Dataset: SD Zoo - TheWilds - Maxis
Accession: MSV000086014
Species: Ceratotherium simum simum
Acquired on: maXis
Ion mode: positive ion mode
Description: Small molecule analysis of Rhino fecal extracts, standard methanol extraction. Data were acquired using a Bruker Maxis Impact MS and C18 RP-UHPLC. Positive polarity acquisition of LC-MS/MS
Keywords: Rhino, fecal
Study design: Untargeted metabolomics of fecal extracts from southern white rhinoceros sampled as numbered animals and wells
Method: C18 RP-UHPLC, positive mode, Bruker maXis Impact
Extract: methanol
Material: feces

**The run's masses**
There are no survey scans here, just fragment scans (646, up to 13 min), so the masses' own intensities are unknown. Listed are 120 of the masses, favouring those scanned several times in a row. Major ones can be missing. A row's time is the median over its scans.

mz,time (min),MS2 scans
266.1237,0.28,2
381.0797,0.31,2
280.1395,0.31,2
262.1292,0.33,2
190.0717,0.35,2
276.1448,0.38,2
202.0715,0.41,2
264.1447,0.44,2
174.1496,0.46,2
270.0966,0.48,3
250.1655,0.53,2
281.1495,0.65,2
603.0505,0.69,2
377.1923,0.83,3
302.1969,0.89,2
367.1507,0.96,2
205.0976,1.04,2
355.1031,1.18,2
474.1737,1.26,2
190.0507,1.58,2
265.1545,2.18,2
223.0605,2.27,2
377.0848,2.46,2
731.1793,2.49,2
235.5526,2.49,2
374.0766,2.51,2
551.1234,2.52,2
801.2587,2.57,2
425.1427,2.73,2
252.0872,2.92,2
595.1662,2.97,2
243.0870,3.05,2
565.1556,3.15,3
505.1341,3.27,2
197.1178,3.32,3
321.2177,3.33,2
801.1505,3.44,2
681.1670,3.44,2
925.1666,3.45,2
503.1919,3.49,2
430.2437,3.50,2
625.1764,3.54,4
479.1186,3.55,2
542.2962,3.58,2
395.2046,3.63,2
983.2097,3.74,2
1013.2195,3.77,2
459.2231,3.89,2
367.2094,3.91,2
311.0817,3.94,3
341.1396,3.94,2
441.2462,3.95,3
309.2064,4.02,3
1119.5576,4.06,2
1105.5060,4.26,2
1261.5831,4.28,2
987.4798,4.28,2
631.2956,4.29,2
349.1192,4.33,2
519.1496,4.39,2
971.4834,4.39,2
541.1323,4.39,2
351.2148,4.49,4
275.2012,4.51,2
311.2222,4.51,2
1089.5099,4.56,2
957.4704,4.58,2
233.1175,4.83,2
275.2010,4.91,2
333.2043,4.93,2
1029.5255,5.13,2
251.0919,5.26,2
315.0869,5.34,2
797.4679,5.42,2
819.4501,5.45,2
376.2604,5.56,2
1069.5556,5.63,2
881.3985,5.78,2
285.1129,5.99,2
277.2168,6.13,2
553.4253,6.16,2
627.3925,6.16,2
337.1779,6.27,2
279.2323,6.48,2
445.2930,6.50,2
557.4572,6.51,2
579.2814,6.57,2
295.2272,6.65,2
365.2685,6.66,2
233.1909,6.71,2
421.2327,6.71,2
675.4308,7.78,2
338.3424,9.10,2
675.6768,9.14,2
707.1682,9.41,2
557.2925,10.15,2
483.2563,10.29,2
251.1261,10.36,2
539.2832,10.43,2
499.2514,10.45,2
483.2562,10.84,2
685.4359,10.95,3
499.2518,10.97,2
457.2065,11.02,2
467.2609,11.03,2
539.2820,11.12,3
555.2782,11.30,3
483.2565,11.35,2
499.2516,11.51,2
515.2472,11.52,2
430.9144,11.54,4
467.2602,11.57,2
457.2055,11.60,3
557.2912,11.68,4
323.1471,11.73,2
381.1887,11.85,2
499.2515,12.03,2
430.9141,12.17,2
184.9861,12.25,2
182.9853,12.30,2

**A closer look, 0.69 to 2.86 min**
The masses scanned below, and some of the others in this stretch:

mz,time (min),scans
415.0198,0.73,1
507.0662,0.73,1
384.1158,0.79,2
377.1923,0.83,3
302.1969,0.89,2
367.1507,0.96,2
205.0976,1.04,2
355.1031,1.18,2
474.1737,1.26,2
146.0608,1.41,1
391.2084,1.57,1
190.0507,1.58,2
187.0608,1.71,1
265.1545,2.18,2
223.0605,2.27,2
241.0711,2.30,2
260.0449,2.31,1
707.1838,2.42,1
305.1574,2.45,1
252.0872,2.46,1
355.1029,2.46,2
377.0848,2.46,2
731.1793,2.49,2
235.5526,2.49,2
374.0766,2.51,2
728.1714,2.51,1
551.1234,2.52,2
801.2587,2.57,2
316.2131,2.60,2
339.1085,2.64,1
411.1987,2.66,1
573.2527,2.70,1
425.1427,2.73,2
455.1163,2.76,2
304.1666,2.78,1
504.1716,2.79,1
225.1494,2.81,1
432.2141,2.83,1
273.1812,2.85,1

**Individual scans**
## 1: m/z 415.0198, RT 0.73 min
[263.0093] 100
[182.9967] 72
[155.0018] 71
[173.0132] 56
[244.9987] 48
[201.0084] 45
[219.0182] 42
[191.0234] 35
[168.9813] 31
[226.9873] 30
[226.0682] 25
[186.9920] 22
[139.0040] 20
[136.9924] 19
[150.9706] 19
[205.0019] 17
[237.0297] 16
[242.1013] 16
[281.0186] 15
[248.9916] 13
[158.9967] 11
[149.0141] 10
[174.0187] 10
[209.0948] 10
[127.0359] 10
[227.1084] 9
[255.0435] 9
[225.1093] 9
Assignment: Likely metal adduct ion.

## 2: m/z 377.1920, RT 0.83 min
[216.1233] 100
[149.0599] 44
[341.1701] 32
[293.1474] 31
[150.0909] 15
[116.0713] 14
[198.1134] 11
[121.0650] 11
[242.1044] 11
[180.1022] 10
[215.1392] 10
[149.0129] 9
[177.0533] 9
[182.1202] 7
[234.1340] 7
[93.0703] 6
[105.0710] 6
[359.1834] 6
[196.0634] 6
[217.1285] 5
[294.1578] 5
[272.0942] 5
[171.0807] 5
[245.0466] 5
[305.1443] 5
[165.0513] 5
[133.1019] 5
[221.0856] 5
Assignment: Likely formula C16H28N2O8 ([M+H]+, ion C16H29N2O8+).

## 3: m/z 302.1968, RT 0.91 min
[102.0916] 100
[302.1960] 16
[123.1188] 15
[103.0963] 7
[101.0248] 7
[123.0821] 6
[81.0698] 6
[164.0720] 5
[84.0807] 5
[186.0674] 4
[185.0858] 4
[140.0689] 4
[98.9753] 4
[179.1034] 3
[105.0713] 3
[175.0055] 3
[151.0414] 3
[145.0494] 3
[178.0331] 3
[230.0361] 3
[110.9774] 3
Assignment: Ion formula probably C15H28NO5+. A better scan would help confirm this.

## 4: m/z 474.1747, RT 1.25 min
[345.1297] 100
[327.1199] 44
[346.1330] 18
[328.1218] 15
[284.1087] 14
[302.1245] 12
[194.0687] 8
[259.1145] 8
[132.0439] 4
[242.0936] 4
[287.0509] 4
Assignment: Likely Folinic acid, Nc1nc(=O)c2c([nH]1)NCC(CNc1ccc(C(=O)NC(CCC(=O)O)C(=O)O)cc1)N2C=O (C20H23N7O7, [M+H]+).
Candidates for C20H23N7O7 [M+H]+, with the chance of each: Folinic acid, Nc1nc(=O)c2c([nH]1)NCC(CNc1ccc(C(=O)NC(CCC(=O)O)C(=O)O)cc1)N2C=O, p=0.74 | CN1C(=O)c2nc(N)nc(=O)n2CC1CNc1ccc(C(=O)NC(CCC(=O)O)C(=O)O)cc1, p=0.05 | 10-Formyltetrahydrofolate, Nc1nc2c(c(=O)[nH]1)NC(CN(C=O)c1ccc(C(=O)NC(CCC(=O)O)C(=O)O)cc1)CN2, p=0.03 | something else, p=0.18

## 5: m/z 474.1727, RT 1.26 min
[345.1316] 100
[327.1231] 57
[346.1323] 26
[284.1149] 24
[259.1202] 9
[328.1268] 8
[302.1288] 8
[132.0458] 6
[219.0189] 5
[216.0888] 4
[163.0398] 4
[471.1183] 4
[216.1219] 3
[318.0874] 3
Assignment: Likely Folinic acid, Nc1nc(=O)c2c([nH]1)NCC(CNc1ccc(C(=O)NC(CCC(=O)O)C(=O)O)cc1)N2C=O (C20H23N7O7, [M+H]+).
Candidates for C20H23N7O7 [M+H]+, with the chance of each: Folinic acid, Nc1nc(=O)c2c([nH]1)NCC(CNc1ccc(C(=O)NC(CCC(=O)O)C(=O)O)cc1)N2C=O, p=0.74 | CN1C(=O)c2nc(N)nc(=O)n2CC1CNc1ccc(C(=O)NC(CCC(=O)O)C(=O)O)cc1, p=0.05 | 10-Formyltetrahydrofolate, Nc1nc2c(c(=O)[nH]1)NC(CN(C=O)c1ccc(C(=O)NC(CCC(=O)O)C(=O)O)cc1)CN2, p=0.03 | something else, p=0.18

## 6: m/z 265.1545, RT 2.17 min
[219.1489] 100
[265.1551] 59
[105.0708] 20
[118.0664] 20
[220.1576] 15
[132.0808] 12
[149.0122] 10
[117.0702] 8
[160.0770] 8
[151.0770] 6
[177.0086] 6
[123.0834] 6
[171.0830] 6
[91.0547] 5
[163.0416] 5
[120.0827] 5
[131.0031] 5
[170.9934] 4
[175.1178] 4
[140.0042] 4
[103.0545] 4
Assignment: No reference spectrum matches. Formula: undetermined. Losses from the precursor: CH2O2 to 219.1489. Low-mass fragments fit 151.0770 C9H11O2+, 118.0664 C8H8N+, 117.0702 C9H9+, 105.0708 C8H9+, 91.0547 C7H7+.

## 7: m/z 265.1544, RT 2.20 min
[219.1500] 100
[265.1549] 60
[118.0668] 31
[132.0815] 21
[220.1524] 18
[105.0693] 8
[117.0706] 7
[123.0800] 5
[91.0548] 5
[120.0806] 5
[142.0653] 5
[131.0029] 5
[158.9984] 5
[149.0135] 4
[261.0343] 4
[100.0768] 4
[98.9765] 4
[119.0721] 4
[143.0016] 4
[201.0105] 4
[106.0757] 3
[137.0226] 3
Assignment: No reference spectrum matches. Formula: undetermined. Losses from the precursor: CH2O2 to 219.1500. Low-mass fragments fit 132.0815 C9H10N+, 117.0706 C9H9+, 91.0548 C7H7+.

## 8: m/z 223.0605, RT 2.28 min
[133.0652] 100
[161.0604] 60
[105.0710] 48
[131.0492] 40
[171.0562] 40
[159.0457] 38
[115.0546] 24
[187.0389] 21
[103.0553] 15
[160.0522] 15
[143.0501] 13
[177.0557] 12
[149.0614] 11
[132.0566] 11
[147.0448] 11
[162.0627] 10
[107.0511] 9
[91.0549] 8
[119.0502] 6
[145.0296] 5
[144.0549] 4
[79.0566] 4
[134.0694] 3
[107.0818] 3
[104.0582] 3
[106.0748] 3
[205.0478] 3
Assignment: The ion is C11H11O5+.

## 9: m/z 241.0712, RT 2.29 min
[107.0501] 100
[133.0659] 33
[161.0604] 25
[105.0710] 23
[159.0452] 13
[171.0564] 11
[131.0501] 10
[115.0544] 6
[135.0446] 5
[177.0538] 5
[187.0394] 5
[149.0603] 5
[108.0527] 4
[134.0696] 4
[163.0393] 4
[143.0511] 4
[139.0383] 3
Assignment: [M+H]+ of C11H12O6; best candidate, uncertain: Eucomic acid, O=C(O)CC(O)(Cc1ccc(O)cc1)C(=O)O.
Candidates for C11H12O6 [M+H]+, with the chance of each: Eucomic acid, O=C(O)CC(O)(Cc1ccc(O)cc1)C(=O)O, p=0.61 | 2-hydroxy-2-[2-(4-hydroxyphenyl)ethyl]propanedioic acid, O=C(O)C(O)(CCc1ccc(O)cc1)C(=O)O, p=0.04 | O=C(O)C(Cc1ccc(O)c(CO)c1)C(=O)O, p=0.03 | something else, p=0.32

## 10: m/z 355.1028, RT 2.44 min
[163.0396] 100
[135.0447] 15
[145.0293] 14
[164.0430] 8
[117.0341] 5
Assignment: [M+H]+, C16H18O9, O=C(C=Cc1ccc(O)c(O)c1)OC1CC(O)(C(=O)O)CC(O)C1O, Chlorogenic Acid [level 2] Alternative with the same formula: Cryptochlorogenic acid (O=C(C=Cc1ccc(O)c(O)c1)OC1C(O)CC(O)(C(=O)O)CC1O).

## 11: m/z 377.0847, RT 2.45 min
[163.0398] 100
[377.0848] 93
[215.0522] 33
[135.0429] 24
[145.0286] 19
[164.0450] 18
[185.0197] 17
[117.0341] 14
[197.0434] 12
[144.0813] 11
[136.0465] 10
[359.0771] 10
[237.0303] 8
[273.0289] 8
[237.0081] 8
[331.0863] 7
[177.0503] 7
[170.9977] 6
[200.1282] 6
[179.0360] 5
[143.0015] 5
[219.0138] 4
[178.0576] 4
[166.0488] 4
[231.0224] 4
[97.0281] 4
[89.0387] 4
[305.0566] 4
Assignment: Appears at about the same time as scan 10, and the two masses fit one molecule, C16H18O9, as [M+H]+ there and [M+Na]+ here. [M+Na]+ of C16H18O9; best candidate, uncertain: Chlorogenic Acid, O=C(C=Cc1ccc(O)c(O)c1)OC1CC(O)(C(=O)O)CC(O)C1O.
Candidates for C16H18O9 [M+Na]+, with the chance of each: Chlorogenic Acid, O=C(C=Cc1ccc(O)c(O)c1)OC1CC(O)(C(=O)O)CC(O)C1O, p=0.54 | Cryptochlorogenic acid, O=C(C=Cc1ccc(O)c(O)c1)OC1C(O)CC(O)(C(=O)O)CC1O, p=0.13 | 1-Caffeoylquinic acid, O=C(C=Cc1ccc(O)c(O)c1)OC1(C(=O)O)CC(O)C(O)C(O)C1, p=0.05 | something else, p=0.28

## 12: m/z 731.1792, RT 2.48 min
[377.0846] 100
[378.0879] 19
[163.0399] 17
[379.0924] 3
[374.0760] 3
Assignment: Comes out with scan 10, and the two masses fit one molecule, C16H18O9, as [M+H]+ there and [2M+Na]+ here. That would make the ion C32H36NaO18+.

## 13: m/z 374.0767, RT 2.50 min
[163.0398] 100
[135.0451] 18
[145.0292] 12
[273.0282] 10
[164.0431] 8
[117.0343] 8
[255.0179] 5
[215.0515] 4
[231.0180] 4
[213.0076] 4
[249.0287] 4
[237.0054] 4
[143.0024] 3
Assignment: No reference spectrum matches. Formula: undetermined.

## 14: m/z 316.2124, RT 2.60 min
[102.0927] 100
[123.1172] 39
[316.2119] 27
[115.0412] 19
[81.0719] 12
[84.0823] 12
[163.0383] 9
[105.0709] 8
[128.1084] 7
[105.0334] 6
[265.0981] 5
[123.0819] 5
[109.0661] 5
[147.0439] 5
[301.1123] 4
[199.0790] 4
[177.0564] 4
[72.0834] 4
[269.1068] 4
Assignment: Likely formula C16H29NO5 ([M+H]+, ion C16H30NO5+).
Candidates for C16H29NO5 [M+H]+, with the chance of each: COC(=O)CCC(=O)OCCN1C(C)(C)CC(O)CC1(C)C, p=0.11 | CC1(C)CC(OC(=O)CCCC(=O)O)CC(C)(C)N1CCO (in silico), p=0.03 | COC(=O)CCC(=O)OC1CC(C)(C)N(CCO)C(C)(C)C1 (in silico), p=0.03 | something else, p=0.83

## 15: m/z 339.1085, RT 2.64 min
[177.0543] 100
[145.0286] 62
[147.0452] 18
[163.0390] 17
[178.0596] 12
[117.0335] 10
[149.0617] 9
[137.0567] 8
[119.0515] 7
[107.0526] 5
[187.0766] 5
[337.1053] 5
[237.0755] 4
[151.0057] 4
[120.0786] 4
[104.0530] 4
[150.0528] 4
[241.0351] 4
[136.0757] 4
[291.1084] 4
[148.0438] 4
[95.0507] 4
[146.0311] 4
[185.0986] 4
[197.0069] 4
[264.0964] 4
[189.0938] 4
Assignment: The ion is C16H19O8+. A better scan would help confirm this.

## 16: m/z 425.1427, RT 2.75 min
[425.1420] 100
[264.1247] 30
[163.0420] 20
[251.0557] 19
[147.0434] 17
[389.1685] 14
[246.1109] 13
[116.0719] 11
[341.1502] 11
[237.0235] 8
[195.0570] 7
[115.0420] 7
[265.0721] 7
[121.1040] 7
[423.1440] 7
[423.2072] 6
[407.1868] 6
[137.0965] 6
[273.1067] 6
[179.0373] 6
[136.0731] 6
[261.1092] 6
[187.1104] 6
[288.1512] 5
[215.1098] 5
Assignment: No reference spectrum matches. Formula: undetermined. Losses from the precursor: HCl to 389.1685. Low-mass fragments fit 116.0719 C5H10NO2+.

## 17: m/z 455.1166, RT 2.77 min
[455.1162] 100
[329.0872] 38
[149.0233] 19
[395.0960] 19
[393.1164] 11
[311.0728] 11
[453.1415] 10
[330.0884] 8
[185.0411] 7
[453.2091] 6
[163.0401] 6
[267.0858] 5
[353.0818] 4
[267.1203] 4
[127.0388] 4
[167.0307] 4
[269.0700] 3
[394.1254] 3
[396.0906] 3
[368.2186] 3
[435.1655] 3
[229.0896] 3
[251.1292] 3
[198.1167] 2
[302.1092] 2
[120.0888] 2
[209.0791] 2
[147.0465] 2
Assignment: [M+Na]+ of C18H24O12; probably Licoagroside B, Cc1occc(=O)c1OC1OC(COC(=O)CC(C)(O)CC(=O)O)C(O)C(O)C1O or a near isomer. A better scan would help confirm this.
Candidates for C18H24O12 [M+Na]+, with the chance of each: Licoagroside B, Cc1occc(=O)c1OC1OC(COC(=O)CC(C)(O)CC(=O)O)C(O)C(O)C1O, p=0.47 | something else, p=0.53

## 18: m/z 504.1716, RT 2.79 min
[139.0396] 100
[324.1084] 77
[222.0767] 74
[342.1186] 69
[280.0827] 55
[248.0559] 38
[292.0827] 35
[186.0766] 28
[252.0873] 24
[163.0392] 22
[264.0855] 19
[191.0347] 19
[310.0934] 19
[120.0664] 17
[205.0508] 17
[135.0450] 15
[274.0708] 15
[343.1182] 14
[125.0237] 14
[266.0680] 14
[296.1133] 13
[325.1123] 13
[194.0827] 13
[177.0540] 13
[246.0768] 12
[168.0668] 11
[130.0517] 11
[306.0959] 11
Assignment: Ion formula probably C21H30NO13+.

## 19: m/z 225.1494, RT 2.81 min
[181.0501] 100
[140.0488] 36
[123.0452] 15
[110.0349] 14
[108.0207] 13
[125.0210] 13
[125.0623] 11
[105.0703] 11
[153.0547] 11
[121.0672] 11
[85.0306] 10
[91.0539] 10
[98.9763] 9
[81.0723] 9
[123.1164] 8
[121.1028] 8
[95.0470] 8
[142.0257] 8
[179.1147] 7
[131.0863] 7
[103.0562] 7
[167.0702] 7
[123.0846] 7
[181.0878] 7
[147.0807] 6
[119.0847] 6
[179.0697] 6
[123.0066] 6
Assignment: Ion formula probably C13H21O3+. This spectrum alone may not be enough to confirm it. Much of the strong signal is not assigned to this ion.

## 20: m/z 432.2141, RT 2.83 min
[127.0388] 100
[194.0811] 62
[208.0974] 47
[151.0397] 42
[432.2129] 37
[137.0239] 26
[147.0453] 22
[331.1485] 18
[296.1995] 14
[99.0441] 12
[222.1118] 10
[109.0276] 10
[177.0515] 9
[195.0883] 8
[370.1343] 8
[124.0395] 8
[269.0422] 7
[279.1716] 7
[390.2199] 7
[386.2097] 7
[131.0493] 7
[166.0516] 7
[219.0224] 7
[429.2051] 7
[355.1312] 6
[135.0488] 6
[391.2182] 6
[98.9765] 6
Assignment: Likely formula C22H29N3O6 ([M+H]+, ion C22H30N3O6+).
Candidates for C22H29N3O6 [M+H]+, with the chance of each: COc1ccc(O)c(C(=O)NCCCNCCCCNC(=O)c2cc(O)ccc2O)c1 (in silico), p=0.05 | COc1cccc(C(=O)NCCCCNCCCNC(=O)c2cccc(O)c2O)c1O (in silico), p=0.04 | COc1cccc(C(=O)NCCCNCCCCNC(=O)c2cccc(O)c2O)c1O (in silico), p=0.03 | something else, p=0.88

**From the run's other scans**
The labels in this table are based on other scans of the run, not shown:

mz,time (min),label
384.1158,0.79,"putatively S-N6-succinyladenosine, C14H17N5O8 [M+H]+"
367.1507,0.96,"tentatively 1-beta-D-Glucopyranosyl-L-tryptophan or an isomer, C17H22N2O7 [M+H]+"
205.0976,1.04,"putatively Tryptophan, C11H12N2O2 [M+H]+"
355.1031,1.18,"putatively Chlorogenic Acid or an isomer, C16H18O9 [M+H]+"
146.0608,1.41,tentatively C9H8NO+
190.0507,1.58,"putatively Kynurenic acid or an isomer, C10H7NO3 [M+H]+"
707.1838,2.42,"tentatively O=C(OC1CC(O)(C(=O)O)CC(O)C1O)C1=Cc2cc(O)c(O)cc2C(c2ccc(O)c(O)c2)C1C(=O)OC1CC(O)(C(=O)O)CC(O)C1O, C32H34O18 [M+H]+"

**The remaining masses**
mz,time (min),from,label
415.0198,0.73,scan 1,probably a metal adduct ion
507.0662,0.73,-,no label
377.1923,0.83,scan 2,probably C16H28N2O8 [M+H]+
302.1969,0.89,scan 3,tentatively C15H28NO5+
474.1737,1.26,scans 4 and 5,"likely Folinic acid, C20H23N7O7 [M+H]+"
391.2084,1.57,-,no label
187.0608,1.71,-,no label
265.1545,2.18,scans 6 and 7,no label
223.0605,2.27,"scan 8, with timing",probably [M+H-H2O]+ of the molecule that gives 241.0711 (tentatively Eucomic acid)
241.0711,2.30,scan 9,"tentatively Eucomic acid, C11H12O6 [M+H]+"
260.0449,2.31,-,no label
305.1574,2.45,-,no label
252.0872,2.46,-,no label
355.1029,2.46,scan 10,"putatively Chlorogenic Acid or an isomer, C16H18O9 [M+H]+"
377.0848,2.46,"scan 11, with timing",probably [M+Na]+ of the molecule that gives 355.1029 (putatively Chlorogenic Acid or an isomer)
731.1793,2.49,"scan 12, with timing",probably [2M+Na]+ of the molecule that gives 355.1029 (putatively Chlorogenic Acid or an isomer)
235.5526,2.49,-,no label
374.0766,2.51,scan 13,no label
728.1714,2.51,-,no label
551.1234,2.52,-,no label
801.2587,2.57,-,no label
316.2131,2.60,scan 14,probably C16H29NO5 [M+H]+
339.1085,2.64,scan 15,probably C16H19O8+
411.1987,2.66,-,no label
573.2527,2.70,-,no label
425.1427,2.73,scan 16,no label
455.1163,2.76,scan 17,"likely Licoagroside B or an isomer, C18H24O12 [M+Na]+"
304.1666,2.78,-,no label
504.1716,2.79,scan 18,tentatively C21H30NO13+
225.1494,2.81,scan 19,tentatively C13H21O3+ (the spectrum may be mixed)
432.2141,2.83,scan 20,probably C22H29N3O6 [M+H]+
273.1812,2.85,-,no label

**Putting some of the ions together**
- At 2.30 min, 2 masses probably come from one molecule, tentatively Eucomic acid (C11H12O6): 241.0711 [M+H]+ and 223.0605 [M+H-H2O]+.
- At 2.46 min, 3 masses probably come from one molecule, putatively Chlorogenic Acid or an isomer (C16H18O9): 355.1029 [M+H]+, 377.0848 [M+Na]+ and 731.1793 [2M+Na]+.